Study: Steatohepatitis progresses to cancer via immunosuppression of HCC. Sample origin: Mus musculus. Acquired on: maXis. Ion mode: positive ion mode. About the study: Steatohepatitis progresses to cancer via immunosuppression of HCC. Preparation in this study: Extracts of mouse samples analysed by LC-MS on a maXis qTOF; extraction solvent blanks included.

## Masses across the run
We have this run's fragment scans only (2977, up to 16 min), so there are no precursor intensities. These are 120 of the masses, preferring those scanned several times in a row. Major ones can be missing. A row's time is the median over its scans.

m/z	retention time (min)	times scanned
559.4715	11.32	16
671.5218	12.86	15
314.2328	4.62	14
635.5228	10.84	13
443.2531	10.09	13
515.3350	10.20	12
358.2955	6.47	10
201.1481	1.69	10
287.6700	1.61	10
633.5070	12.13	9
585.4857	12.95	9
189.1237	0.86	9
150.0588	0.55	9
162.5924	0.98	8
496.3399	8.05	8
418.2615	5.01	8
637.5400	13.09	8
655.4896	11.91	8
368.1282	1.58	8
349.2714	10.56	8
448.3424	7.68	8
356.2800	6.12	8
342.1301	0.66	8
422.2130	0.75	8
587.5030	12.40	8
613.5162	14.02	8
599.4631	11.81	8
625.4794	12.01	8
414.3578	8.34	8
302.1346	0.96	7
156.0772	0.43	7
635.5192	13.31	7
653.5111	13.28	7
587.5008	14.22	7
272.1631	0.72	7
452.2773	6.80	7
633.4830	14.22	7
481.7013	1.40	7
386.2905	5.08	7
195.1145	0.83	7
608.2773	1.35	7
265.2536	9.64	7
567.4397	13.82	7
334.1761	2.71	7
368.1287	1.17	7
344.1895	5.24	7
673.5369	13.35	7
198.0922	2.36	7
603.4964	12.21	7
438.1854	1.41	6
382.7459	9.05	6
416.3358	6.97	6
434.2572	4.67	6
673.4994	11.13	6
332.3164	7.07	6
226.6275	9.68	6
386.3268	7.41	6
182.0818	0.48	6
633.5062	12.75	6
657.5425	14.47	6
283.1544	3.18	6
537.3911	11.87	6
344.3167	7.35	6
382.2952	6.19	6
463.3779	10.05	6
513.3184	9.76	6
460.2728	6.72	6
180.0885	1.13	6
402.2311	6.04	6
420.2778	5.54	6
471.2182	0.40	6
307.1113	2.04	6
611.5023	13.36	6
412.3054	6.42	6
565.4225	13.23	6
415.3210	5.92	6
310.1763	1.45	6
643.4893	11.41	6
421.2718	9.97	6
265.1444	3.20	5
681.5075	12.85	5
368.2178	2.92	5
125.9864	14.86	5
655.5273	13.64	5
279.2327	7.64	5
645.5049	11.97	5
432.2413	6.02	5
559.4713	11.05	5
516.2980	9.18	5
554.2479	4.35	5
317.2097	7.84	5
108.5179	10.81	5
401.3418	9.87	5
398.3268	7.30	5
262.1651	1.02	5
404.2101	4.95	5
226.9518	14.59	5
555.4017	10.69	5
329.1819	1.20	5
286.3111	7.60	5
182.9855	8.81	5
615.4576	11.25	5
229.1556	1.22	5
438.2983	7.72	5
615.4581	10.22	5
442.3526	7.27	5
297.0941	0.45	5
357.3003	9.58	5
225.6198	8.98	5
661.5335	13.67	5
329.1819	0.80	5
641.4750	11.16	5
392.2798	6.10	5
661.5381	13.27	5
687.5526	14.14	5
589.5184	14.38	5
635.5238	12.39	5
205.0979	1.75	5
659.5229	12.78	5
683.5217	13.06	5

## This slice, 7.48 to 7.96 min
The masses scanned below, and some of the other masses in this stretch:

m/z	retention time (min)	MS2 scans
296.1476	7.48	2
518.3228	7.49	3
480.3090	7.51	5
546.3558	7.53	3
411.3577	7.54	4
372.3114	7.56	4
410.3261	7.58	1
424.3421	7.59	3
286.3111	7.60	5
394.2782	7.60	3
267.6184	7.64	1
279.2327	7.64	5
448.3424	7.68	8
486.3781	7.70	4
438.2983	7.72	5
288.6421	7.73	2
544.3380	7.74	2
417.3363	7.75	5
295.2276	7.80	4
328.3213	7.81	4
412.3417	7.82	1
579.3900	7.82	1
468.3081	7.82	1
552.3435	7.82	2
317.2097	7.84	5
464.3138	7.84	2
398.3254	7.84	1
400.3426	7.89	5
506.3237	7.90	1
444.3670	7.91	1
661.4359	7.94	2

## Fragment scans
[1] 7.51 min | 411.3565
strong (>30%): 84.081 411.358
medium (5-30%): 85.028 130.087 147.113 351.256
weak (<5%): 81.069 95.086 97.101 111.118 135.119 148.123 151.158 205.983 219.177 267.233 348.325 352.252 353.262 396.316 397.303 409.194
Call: C24H47N2O3+; most likely C24H46N2O3 as [M+H]+. No structure assigned. Class: Carboxylic acids and derivatives.
Fragment ions:
  81.069 C6H9+
  84.081 C5H10N+
  85.028 C4H5O2+
  95.086 C7H11+
  97.101 C7H13+
  130.087 C6H12NO2+
  147.113 C6H15N2O2+
  267.233 C17H31O2+
  348.325 C23H42NO+ (loss of CH5NO2)
  411.358 C24H47N2O3+ (precursor)

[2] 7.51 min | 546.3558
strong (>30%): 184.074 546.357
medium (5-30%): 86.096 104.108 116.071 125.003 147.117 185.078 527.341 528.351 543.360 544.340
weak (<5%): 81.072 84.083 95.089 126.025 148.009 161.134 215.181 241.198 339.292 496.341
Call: LPC 20:3, C28H52NO7P, [M+H]+; lysophosphatidylcholine by its class-specific fragments. Double-bond position and branching are not determined.
Fragment ions:
  86.096 C5H12N+
  104.108 C5H14NO+
  116.071 C5H10NO2+
  147.117 C11H15+
  184.074 C5H15NO4P+
  546.357 C28H53NO7P+ (precursor)

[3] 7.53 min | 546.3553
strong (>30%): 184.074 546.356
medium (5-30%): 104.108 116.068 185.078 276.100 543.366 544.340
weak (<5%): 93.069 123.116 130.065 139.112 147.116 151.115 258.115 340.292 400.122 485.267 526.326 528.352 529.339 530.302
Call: Fragments are those of a lysophosphatidylcholine. Mass fits LPC 20:3, C28H52NO7P, as [M+H]+.
Fragment ions:
  104.108 C5H14NO+
  184.074 C5H15NO4P+
  546.356 C28H53NO7P+ (precursor)

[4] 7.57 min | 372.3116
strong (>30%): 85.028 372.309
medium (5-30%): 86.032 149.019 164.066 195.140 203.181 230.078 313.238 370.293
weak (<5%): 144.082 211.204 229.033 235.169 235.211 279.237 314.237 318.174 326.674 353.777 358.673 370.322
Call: Ion formula C21H42NO4+; adduct and structure open. Class: Fatty Acyls.
Fragment ions:
  85.028 C4H5O2+
  144.082 C10H10N+
  313.238 C18H33O4+ (loss of C3H9N)
  372.309 C21H42NO4+ (precursor)

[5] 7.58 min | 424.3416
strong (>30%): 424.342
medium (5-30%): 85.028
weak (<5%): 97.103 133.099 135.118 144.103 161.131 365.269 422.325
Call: CAR 18:2, C25H45NO4, [M+H]+; acylcarnitine by its class-specific fragments.
Fragment ions:
  85.028 C4H5O2+
  144.103 C7H14NO2+
  365.269 C22H37O4+ (loss of C3H9N)
  424.342 C25H46NO4+ (precursor)

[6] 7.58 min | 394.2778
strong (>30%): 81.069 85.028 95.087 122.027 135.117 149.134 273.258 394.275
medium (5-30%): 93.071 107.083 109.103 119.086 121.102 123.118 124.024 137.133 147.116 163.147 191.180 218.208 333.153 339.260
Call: C23H40NO2S+; most likely C23H39NO2S as [M+H]+. No structure assigned. Class: Prenol lipids.
Ranked candidates for C23H39NO2S [M+H]+:
  S-geranylgeranyl-cysteine, CC(C)=CCCC(C)=CCCC(C)=CCCC(C)=CCSCC(N)C(=O)O 0.46
  CC(C)=CCCC(C)=CCCC(C)=CCCC(C)=CCNC(CS)C(=O)O 0.05
  CC(C)=CCCC(C)=CCC(C=C(C)CCC=C(C)C)SCC(N)C(=O)O 0.05
  CC(C)=CCCC(C)=CCCC(C)=CCCC(C)=CCOC(=O)C(N)CS 0.03
  none of these 0.41
Fragment ions:
  81.069 C6H9+
  85.028 C4H5O2+
  93.071 C7H9+
  119.086 C9H11+
  121.102 C9H13+
  122.027 C3H8NO2S+
  123.118 C9H15+
  135.117 C10H15+
  137.133 C10H17+
  147.116 C11H15+
  149.134 C11H17+
  163.147 C12H19+
  191.180 C14H23+
  273.258 C20H33+
  394.275 C23H40NO2S+ (precursor)

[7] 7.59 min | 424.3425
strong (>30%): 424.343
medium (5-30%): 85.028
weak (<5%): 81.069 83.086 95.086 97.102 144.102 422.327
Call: Ion formula C25H46NO4+; adduct and structure open. Class: Fatty Acyls.
Fragment ions:
  83.086 C6H11+
  85.028 C4H5O2+
  95.086 C7H11+
  97.102 C7H13+
  144.102 C7H14NO2+
  424.343 C25H46NO4+ (precursor)

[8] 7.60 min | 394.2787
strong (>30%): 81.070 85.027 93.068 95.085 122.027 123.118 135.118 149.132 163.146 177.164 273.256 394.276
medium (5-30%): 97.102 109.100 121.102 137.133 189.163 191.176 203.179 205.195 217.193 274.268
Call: C23H40NO2S+; most likely C23H39NO2S as [M+H]+. No structure assigned. Class: Prenol lipids.
Ranked candidates for C23H39NO2S [M+H]+:
  S-geranylgeranyl-cysteine, CC(C)=CCCC(C)=CCCC(C)=CCCC(C)=CCSCC(N)C(=O)O 0.46
  CC(C)=CCCC(C)=CCCC(C)=CCCC(C)=CCNC(CS)C(=O)O 0.05
  CC(C)=CCCC(C)=CCC(C=C(C)CCC=C(C)C)SCC(N)C(=O)O 0.05
  CC(C)=CCCC(C)=CCCC(C)=CCCC(C)=CCOC(=O)C(N)CS 0.03
  none of these 0.41
Fragment ions:
  81.070 C6H9+
  95.085 C7H11+
  97.102 C7H13+
  121.102 C9H13+
  122.027 C3H8NO2S+
  123.118 C9H15+
  137.133 C10H17+
  149.132 C11H17+
  177.164 C13H21+
  189.163 C14H21+
  203.179 C15H23+
  205.195 C15H25+
  274.268 C20H34+•
  394.276 C23H40NO2S+ (precursor)

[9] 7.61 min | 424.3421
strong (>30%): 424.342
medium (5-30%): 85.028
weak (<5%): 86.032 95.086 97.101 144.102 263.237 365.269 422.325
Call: Lipid: CAR 18:2 (C25H45NO4, [M+H]+).
Fragment ions:
  85.028 C4H5O2+
  95.086 C7H11+
  97.101 C7H13+
  144.102 C7H14NO2+
  263.237 C18H31O+
  365.269 C22H37O4+ (loss of C3H9N)
  424.342 C25H46NO4+ (precursor)

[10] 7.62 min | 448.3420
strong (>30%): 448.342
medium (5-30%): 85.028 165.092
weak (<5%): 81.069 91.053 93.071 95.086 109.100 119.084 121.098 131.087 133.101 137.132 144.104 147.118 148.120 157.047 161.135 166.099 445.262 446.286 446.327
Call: Ion formula C27H46NO4+; adduct and structure open.
Fragment ions:
  85.028 C4H5O2+
  91.053 C7H7+
  93.071 C7H9+
  95.086 C7H11+
  133.101 C10H13+
  137.132 C10H17+
  147.118 C11H15+
  165.092 C10H13O2+
  166.099 C10H14O2+•
  448.342 C27H46NO4+ (precursor)

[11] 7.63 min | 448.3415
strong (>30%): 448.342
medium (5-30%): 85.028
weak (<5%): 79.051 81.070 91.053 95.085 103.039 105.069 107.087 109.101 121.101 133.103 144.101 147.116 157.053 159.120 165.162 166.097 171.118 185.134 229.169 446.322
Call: Lipid: CAR 20:4 (C27H45NO4, [M+H]+). The chain is known only by its carbons and double bonds.
Fragment ions:
  81.070 C6H9+
  85.028 C4H5O2+
  91.053 C7H7+
  95.085 C7H11+
  103.039 C4H7O3+
  109.101 C8H13+
  121.101 C9H13+
  147.116 C11H15+
  157.053 C10H7NO+•
  171.118 C13H15+
  448.342 C27H46NO4+ (precursor)

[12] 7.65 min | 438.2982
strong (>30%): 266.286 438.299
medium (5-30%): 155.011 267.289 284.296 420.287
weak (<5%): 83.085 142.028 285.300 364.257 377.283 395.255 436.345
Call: Level 3: C21H44NO6P | [M+H]+ | LPE O-16:1 or isomer. Compound class: ether lysophosphatidylethanolamine.
Fragment ions:
  83.085 C6H11+
  155.011 C3H8O5P+
  266.286 C18H36N+
  284.296 C18H38NO+
  420.287 C21H43NO5P+ (loss of H2O)
  438.299 C21H45NO6P+ (precursor)

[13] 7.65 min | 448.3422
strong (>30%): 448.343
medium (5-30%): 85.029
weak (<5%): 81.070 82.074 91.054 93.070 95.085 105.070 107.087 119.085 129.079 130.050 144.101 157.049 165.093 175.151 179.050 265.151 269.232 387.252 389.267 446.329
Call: Lipid: CAR 20:4 (C27H45NO4, [M+H]+). Double-bond position and branching are not determined.
Fragment ions:
  81.070 C6H9+
  85.029 C4H5O2+
  91.054 C7H7+
  93.070 C7H9+
  95.085 C7H11+
  105.070 C8H9+
  119.085 C9H11+
  130.050 C5H8NO3+
  157.049 C7H9O4+
  179.050 C13H7O+
  389.267 C24H37O4+ (loss of C3H9N)
  448.343 C27H46NO4+ (precursor)

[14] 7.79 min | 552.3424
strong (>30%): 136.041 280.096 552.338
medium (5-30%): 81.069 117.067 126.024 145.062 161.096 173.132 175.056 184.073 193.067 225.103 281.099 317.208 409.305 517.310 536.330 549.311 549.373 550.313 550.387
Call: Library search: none. No confident formula.

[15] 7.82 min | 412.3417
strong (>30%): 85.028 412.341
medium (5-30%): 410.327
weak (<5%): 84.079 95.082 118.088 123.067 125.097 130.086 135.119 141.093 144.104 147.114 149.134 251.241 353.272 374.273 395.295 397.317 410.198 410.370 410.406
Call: Ion formula C24H46NO4+; adduct and structure open. Class: Fatty Acyls.
Fragment ions:
  85.028 C4H5O2+
  125.097 C8H13O+
  130.086 C6H12NO2+
  412.341 C24H46NO4+ (precursor)

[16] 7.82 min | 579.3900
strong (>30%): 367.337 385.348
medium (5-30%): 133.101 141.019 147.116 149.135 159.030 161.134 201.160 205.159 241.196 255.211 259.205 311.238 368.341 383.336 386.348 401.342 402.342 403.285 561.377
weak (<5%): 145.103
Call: Ion formula C33H55O8+; adduct and structure open. Class: Steroids and steroid derivatives.
Fragment ions:
  133.101 C10H13+
  141.019 C6H5O4+
  159.030 C6H7O5+
  205.159 C14H21O+
  241.196 C18H25+
  255.211 C19H27+
  259.205 C18H27O+
  311.238 C22H31O+
  367.337 C27H43+
  385.348 C27H45O+
  401.342 C27H45O2+
  403.285 C25H39O4+
  561.377 C33H53O7+ (loss of H2O)

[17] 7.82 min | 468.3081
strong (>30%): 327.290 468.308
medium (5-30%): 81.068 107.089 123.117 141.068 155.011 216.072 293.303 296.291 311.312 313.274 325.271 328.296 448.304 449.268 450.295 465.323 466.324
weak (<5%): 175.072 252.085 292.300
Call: Lipid: LPE 17:0 (C22H46NO7P, [M+H]+). Branching and the place of the chain on the backbone are not determined.
Fragment ions:
  123.117 C9H15+
  141.068 C4H14O3P+
  155.011 C3H8O5P+
  292.300 C20H38N+
  313.274 C19H37O3+
  327.290 C20H39O3+
  468.308 C22H47NO7P+ (precursor)

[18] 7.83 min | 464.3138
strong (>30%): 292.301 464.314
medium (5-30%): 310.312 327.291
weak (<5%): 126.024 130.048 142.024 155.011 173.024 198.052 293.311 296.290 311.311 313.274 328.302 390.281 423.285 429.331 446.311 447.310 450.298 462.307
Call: [M+H]+ of C23H46NO6P. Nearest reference: LPE O-18:2; the fit is partial. Class: ether lysophosphatidylethanolamine.
Fragment ions:
  155.011 C3H8O5P+
  198.052 C5H13NO5P+
  292.301 C20H38N+
  310.312 C20H40NO+
  464.314 C23H47NO6P+ (precursor)

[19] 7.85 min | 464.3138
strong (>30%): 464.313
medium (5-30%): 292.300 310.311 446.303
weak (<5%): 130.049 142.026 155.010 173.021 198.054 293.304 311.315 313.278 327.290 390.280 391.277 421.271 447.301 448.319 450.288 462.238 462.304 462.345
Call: C23H47NO6P+; most likely C23H46NO6P as [M+H]+. No structure assigned. Class: Glycerophospholipids.
Ranked candidates for C23H46NO6P [M+H]+:
  CCCCCC=CCC=CCCCCCCCCNCCOP(=O)(O)OCC(O)CO (in silico) 0.14
  none of these 0.86
Fragment ions:
  130.049 C5H8NO3+
  142.026 C2H9NO4P+
  155.010 C3H8O5P+
  173.021 C3H10O6P+
  292.300 C20H38N+
  310.311 C20H40NO+
  327.290 C20H39O3+
  446.303 C23H45NO5P+ (loss of H2O)
  464.313 C23H47NO6P+ (precursor)

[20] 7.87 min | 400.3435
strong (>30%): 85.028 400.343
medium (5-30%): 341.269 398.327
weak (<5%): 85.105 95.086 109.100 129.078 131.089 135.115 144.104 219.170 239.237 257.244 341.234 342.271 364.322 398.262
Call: Fragments are those of a acylcarnitine. Mass fits CAR 16:0, C23H45NO4, as [M+H]+. The spectrum gives chain length, not branching or attachment site.
Fragment ions:
  85.028 C4H5O2+
  95.086 C7H11+
  341.269 C20H37O4+ (loss of C3H9N)
  400.343 C23H46NO4+ (precursor)

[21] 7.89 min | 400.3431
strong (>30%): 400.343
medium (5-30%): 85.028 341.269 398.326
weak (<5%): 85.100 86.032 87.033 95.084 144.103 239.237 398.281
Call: Lipid: CAR 16:0 (C23H45NO4, [M+H]+).
Fragment ions:
  85.028 C4H5O2+
  144.103 C7H14NO2+
  239.237 C16H31O+
  341.269 C20H37O4+ (loss of C3H9N)
  400.343 C23H46NO4+ (precursor)

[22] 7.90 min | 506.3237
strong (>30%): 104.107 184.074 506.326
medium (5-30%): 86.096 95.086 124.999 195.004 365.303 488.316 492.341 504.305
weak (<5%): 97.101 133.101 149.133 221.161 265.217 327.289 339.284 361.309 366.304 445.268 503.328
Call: Ion formula C25H49NO7P+; adduct and structure open. Class: Glycerophospholipids.
Fragment ions:
  86.096 C5H12N+
  95.086 C7H11+
  104.107 C5H14NO+
  124.999 C2H6O4P+
  149.133 C11H17+
  184.074 C5H15NO4P+
  195.004 C5H8O6P+
  365.303 C23H41O3+
  488.316 C25H47NO6P+ (loss of H2O)
  506.326 C25H49NO7P+ (precursor)

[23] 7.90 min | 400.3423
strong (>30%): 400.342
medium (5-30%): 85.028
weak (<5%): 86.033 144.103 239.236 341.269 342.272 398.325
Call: acylcarnitine; CAR 16:0; C23H45NO4; [M+H]+. The spectrum gives chain length, not branching or attachment site.
Fragment ions:
  85.028 C4H5O2+
  144.103 C7H14NO2+
  239.236 C16H31O+
  341.269 C20H37O4+ (loss of C3H9N)
  400.342 C23H46NO4+ (precursor)

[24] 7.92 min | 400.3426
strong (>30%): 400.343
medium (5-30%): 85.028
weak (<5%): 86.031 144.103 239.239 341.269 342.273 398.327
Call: Level 3: CAR 16:0 | C23H45NO4 | [M+H]+.
Fragment ions:
  85.028 C4H5O2+
  144.103 C7H14NO2+
  341.269 C20H37O4+ (loss of C3H9N)
  400.343 C23H46NO4+ (precursor)

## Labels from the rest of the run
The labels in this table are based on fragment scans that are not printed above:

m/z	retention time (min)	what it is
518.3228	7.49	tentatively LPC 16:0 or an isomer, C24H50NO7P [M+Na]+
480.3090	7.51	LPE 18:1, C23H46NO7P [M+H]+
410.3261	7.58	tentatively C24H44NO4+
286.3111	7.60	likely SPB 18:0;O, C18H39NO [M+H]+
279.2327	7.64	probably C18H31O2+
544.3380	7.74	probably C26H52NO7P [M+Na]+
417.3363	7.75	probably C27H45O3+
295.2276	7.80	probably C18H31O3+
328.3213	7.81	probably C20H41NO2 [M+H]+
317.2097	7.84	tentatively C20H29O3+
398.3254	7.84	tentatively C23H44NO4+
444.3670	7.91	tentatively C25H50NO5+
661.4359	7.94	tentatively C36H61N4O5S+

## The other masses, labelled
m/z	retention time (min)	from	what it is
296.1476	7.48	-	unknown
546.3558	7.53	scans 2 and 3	LPC 20:3, C28H52NO7P [M+H]+
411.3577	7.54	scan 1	probably C24H46N2O3 [M+H]+
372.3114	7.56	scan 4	C21H42NO4+
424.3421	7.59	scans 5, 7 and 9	CAR 18:2, C25H45NO4 [M+H]+
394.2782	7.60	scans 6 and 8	probably C23H39NO2S [M+H]+
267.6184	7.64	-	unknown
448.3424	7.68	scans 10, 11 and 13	CAR 20:4, C27H45NO4 [M+H]+
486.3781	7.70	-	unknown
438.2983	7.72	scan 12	tentatively LPE O-16:1 or an isomer, C21H44NO6P [M+H]+
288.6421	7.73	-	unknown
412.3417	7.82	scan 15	C24H46NO4+
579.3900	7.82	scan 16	C33H55O8+
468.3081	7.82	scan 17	LPE 17:0, C22H46NO7P [M+H]+
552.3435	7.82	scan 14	unknown
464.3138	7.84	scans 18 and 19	tentatively LPE O-18:2 or an isomer, C23H46NO6P [M+H]+
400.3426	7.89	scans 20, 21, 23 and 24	CAR 16:0, C23H45NO4 [M+H]+
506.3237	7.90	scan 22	C25H49NO7P+